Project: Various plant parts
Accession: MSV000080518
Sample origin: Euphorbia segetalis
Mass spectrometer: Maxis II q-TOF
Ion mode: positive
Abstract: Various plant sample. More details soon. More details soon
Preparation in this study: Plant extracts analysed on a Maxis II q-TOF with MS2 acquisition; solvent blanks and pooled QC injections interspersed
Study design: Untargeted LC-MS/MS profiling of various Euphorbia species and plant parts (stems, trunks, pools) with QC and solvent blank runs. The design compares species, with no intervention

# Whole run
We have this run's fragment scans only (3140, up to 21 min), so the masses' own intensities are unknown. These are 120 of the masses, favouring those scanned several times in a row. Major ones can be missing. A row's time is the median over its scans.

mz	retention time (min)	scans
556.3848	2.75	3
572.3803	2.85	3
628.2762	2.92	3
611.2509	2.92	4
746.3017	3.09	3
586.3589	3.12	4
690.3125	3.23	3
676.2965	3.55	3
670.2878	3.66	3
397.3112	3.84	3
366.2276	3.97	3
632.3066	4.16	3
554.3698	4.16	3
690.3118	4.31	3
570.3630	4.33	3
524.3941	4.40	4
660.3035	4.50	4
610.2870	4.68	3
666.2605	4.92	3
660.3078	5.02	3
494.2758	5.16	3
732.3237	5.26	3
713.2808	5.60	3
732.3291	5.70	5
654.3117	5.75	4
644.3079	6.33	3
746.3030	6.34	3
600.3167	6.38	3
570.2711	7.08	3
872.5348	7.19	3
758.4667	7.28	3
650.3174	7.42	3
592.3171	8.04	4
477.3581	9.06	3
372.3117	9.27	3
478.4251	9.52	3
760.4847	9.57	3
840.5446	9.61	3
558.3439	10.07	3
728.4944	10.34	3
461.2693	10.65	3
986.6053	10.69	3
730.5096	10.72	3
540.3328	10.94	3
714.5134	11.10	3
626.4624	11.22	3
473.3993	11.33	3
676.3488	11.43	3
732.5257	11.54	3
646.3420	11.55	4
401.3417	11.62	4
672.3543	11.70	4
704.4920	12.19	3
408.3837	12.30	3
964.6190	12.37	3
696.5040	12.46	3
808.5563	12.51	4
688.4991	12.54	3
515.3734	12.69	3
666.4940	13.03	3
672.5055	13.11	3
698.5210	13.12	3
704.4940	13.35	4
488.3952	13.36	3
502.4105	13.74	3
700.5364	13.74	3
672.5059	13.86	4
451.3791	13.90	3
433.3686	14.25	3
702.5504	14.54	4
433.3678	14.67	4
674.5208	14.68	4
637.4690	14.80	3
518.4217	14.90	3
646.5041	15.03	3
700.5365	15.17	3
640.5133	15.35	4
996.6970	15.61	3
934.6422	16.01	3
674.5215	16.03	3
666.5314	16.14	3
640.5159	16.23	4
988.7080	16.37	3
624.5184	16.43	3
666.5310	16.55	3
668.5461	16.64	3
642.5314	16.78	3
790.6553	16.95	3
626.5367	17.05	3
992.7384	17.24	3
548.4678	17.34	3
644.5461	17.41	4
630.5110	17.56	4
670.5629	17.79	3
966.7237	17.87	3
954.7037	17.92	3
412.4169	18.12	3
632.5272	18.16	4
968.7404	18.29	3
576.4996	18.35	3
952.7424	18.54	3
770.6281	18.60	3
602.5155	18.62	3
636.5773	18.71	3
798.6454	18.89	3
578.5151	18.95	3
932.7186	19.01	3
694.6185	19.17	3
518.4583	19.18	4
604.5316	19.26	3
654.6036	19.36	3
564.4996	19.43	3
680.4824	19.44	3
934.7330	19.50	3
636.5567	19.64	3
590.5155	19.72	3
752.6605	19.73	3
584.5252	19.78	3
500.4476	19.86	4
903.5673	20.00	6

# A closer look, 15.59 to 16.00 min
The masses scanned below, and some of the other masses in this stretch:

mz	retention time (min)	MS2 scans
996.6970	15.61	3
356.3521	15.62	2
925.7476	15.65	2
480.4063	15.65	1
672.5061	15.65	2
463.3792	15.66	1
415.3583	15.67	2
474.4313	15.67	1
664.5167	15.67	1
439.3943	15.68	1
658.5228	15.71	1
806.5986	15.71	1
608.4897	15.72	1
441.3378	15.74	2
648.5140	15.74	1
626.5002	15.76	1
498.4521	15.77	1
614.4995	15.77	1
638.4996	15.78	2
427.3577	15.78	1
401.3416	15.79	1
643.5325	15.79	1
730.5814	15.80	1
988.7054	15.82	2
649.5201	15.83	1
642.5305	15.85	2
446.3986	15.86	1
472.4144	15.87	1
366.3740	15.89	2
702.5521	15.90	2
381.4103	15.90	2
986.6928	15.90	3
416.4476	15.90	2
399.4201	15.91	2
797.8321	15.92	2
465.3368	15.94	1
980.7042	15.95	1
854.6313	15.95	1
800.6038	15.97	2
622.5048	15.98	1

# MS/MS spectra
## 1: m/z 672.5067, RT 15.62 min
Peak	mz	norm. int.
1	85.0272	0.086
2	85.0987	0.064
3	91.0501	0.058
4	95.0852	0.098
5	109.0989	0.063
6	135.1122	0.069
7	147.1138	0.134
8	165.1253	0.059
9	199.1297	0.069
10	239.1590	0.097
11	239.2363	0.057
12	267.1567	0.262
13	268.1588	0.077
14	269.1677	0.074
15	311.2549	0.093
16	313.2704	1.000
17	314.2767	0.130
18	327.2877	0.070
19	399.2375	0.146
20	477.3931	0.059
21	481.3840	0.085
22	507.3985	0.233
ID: Low-mass fragments fit 135.1122 C5H15N2O2+, 95.0852 C7H11+. Formula: undetermined. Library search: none.

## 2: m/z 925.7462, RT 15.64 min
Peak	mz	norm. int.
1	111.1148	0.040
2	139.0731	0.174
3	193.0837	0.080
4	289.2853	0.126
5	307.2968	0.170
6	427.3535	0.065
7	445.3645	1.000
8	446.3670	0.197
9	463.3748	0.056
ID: The ion is C58H101O8+. This ion alone may not settle the call.
Fragment ions:
  445.3645: C29H49O3+
  463.3748: C29H51O4+

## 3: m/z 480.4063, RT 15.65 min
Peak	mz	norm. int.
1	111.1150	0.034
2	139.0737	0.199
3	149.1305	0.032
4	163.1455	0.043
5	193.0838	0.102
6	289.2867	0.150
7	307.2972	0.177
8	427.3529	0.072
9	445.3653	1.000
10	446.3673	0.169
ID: C29H54NO4+; most likely C29H50O4 as [M+NH4]+. No structure assigned. A better scan would help confirm this.
Fragment ions:
  445.3653: C29H49O3+

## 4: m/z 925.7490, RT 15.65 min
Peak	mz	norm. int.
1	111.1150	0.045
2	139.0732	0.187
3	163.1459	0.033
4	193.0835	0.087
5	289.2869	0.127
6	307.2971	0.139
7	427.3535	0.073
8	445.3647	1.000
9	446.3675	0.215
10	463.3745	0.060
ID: The ion is C58H101O8+. This ion alone may not settle the call.
Fragment ions:
  289.2869: C21H37+
  445.3647: C29H49O3+

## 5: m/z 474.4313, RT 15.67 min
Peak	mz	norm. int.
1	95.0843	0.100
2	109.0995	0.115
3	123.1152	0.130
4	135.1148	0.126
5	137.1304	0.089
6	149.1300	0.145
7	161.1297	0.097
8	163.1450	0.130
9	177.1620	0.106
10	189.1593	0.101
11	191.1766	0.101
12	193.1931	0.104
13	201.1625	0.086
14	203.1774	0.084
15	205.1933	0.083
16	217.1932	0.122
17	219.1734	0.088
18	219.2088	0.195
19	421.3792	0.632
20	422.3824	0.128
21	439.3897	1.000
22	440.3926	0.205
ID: The ion is C31H56NO2+. This ion alone may not settle the call.

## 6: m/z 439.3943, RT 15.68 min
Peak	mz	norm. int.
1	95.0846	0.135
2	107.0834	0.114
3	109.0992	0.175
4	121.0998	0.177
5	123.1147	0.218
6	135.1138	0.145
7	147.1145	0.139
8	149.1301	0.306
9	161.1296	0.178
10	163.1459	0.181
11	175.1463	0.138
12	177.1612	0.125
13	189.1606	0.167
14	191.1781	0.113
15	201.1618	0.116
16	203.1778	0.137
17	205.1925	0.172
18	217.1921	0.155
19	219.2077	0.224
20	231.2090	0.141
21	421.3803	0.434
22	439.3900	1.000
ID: The ion is C31H51O+. A better scan would help confirm this. Much of the strong signal is not assigned to this ion.

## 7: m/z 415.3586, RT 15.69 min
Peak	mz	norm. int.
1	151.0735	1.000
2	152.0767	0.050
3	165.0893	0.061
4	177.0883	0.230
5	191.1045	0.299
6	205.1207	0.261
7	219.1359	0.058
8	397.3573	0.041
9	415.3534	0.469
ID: Tentative composition C28H47O2+. A better scan would help confirm this. Much of the strong signal is not assigned to this ion.

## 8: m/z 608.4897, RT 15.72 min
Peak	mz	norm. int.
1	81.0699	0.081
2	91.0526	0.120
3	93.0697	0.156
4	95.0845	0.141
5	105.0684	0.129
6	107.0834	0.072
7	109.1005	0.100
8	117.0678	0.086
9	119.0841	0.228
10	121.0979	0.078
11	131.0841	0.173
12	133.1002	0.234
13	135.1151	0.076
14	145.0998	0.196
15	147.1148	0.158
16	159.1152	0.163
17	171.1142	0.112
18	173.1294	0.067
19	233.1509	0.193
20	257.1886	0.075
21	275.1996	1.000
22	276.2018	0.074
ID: Tentative composition C36H66NO6+.
Fragment ions:
  81.0699: C6H9+
  93.0697: C7H9+
  95.0845: C7H11+
  109.1005: C8H13+
  257.1886: C18H25O+
  275.1996: C18H27O2+

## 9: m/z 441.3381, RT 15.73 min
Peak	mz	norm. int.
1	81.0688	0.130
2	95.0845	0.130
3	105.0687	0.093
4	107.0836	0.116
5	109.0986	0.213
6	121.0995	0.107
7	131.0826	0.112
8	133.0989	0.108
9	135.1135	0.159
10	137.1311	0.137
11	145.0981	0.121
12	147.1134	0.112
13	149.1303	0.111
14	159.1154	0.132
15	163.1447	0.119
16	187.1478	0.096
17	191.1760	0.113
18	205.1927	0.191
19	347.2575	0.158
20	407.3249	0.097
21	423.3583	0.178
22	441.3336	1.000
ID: The ion is C29H45O3+. A better scan would help confirm this. Much of the strong signal is not assigned to this ion.

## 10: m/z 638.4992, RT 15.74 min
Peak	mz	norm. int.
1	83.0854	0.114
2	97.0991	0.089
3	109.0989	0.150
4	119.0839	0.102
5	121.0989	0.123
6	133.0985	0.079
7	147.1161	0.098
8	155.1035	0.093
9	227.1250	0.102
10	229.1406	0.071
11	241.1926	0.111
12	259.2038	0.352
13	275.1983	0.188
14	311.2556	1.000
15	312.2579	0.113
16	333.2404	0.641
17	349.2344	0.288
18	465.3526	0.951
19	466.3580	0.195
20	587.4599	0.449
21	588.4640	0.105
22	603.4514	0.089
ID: Low-mass fragments fit 147.1161 C11H15+, 83.0854 C6H11+. Formula: undetermined. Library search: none.

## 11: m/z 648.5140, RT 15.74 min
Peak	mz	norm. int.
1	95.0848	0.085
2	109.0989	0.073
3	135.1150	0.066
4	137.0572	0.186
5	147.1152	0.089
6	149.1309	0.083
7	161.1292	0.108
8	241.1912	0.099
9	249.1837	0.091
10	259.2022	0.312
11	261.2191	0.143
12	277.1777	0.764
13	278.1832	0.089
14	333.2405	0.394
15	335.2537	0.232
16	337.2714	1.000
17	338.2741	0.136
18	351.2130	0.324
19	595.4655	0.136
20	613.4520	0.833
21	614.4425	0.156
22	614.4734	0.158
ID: Low-mass fragments fit 95.0848 C7H11+. Formula: undetermined. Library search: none.

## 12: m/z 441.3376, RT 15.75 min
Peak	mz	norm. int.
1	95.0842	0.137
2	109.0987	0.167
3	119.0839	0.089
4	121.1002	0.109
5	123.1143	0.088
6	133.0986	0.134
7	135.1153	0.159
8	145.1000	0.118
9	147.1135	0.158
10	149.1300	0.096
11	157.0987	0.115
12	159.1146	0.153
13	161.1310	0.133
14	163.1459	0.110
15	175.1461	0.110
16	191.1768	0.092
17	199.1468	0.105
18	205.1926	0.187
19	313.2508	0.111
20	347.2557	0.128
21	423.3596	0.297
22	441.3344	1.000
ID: The ion is C29H45O3+.

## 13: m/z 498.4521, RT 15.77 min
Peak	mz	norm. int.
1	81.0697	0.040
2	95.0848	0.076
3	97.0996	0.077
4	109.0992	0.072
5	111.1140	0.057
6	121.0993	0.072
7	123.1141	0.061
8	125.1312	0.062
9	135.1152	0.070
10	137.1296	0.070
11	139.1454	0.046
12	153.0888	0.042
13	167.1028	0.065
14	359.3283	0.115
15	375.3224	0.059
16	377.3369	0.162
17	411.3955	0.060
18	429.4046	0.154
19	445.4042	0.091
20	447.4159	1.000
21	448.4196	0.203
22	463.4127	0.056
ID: Tentative composition C30H60NO4+.

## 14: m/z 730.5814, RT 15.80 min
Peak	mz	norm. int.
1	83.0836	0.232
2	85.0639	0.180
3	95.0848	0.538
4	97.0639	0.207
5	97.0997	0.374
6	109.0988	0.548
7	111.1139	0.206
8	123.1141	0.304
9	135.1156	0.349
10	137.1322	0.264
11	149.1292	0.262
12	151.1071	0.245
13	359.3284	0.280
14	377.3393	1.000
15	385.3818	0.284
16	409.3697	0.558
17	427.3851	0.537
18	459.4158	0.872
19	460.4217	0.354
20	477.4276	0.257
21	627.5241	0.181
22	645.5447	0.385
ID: Low-mass fragments fit 151.1071 C5H15N2O3+, 137.1322 C10H17+, 95.0848 C7H11+. Formula: undetermined. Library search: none.

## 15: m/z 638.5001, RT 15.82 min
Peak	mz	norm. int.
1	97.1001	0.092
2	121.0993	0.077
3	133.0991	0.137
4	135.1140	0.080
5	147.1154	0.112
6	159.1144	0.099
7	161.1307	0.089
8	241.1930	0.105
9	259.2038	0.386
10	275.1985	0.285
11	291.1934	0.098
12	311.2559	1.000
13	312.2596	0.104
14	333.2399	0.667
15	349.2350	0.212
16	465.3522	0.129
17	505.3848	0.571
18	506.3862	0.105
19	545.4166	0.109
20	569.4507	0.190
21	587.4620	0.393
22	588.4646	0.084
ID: The ion is C37H68NO7+. A better scan would help confirm this.

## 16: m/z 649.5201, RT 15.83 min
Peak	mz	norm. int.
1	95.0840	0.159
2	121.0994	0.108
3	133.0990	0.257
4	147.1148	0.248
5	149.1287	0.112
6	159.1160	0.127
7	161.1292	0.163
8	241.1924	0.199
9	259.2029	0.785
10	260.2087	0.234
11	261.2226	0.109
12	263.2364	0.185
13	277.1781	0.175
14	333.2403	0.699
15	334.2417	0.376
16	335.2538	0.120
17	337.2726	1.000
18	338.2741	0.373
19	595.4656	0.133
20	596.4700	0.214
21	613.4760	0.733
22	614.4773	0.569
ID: Low-mass fragments fit 159.1160 C12H15+. Formula: undetermined. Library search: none.

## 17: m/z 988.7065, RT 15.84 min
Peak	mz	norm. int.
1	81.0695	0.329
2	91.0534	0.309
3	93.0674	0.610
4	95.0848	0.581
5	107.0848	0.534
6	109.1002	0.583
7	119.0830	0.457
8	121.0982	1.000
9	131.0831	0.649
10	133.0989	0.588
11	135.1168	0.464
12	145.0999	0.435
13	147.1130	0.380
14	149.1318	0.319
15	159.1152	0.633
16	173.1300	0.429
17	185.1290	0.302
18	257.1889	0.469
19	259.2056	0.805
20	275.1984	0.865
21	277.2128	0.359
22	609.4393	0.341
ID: Low-mass fragments fit 149.1318 C11H17+, 135.1168 C10H15+, 109.1002 C8H13+, 107.0848 C8H11+, 95.0848 C7H11+, 91.0534 C7H7+, 81.0695 C6H9+. Often a marker: 91.0534 (benzyl or tropylium); isomers are possible. Formula: undetermined. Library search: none.

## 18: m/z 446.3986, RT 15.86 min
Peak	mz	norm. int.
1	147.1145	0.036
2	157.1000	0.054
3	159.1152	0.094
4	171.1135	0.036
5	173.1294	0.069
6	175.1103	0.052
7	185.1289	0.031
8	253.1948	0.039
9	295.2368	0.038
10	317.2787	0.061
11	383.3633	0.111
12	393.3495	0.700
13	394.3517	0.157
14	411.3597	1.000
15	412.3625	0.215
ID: Losses from the precursor: H2O + NH3 to 411.3597. Candidate ion formulas, none certain: C29H52NO2+, score 0.35. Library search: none.

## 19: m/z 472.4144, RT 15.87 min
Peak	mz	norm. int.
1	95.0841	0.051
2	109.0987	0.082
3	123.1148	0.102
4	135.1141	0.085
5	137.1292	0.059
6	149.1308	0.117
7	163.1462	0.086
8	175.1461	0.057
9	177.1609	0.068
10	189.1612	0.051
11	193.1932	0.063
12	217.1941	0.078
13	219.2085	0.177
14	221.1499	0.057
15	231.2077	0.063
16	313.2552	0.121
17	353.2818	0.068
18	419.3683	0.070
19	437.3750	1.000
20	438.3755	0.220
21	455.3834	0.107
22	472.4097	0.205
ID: C31H54NO2+; most likely C31H50O2 as [M+NH4]+. No structure assigned. A better scan would help confirm this.
Fragment ions:
  217.1941: C16H25+
  437.3750: C31H49O+
  472.4097: C31H54NO2+ precursor

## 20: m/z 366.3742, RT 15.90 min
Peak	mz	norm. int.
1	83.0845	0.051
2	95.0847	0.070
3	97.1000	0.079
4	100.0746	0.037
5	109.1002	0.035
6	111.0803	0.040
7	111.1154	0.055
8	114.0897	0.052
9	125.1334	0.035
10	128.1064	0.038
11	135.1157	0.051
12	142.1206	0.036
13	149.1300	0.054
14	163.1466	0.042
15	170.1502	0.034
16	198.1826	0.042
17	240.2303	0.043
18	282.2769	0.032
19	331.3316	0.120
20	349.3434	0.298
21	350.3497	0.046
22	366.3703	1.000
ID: The ion is C24H48NO+.

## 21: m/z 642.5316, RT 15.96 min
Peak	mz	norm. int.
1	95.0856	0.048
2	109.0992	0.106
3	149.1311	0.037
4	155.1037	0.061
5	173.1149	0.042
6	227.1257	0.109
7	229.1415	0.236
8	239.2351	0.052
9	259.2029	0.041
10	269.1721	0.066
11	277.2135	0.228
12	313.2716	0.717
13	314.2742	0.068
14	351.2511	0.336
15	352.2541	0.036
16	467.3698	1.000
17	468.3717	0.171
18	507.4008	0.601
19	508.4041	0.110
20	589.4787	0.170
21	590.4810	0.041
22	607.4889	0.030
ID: C37H72NO7+; most likely C37H68O7 as [M+NH4]+. No structure assigned. A better scan would help confirm this.
Fragment ions:
  95.0856: C7H11+
  313.2716: C19H37O3+
  351.2511: C21H35O4+
  467.3698: C28H51O5+
  589.4787: C37H65O5+

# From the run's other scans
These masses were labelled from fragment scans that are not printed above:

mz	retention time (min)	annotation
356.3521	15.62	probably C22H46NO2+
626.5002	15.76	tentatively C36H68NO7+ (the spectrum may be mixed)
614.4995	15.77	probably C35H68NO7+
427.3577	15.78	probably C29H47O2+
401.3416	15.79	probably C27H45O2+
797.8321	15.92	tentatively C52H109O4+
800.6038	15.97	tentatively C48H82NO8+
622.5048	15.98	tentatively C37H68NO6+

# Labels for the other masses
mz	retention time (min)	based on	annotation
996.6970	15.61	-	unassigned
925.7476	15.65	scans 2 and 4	probably C58H101O8+
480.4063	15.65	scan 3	probably C29H50O4 [M+NH4]+
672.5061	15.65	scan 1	unassigned
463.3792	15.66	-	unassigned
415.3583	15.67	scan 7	tentatively C28H47O2+ (the spectrum may be mixed)
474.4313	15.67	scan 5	probably C31H56NO2+
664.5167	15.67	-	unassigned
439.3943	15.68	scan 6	probably C31H51O+ (the spectrum may be mixed)
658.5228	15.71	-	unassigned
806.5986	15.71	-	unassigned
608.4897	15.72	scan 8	tentatively C36H66NO6+
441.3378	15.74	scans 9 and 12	probably C29H45O3+ (the spectrum may be mixed)
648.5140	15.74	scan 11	unassigned
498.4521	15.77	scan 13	tentatively C30H60NO4+
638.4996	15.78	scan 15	probably C37H68NO7+
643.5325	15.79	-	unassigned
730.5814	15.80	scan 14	unassigned
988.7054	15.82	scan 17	unassigned
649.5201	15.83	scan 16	unassigned
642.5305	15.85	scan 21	probably C37H68O7 [M+NH4]+
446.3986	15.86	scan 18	unassigned
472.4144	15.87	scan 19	probably C31H50O2 [M+NH4]+
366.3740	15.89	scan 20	probably C24H48NO+
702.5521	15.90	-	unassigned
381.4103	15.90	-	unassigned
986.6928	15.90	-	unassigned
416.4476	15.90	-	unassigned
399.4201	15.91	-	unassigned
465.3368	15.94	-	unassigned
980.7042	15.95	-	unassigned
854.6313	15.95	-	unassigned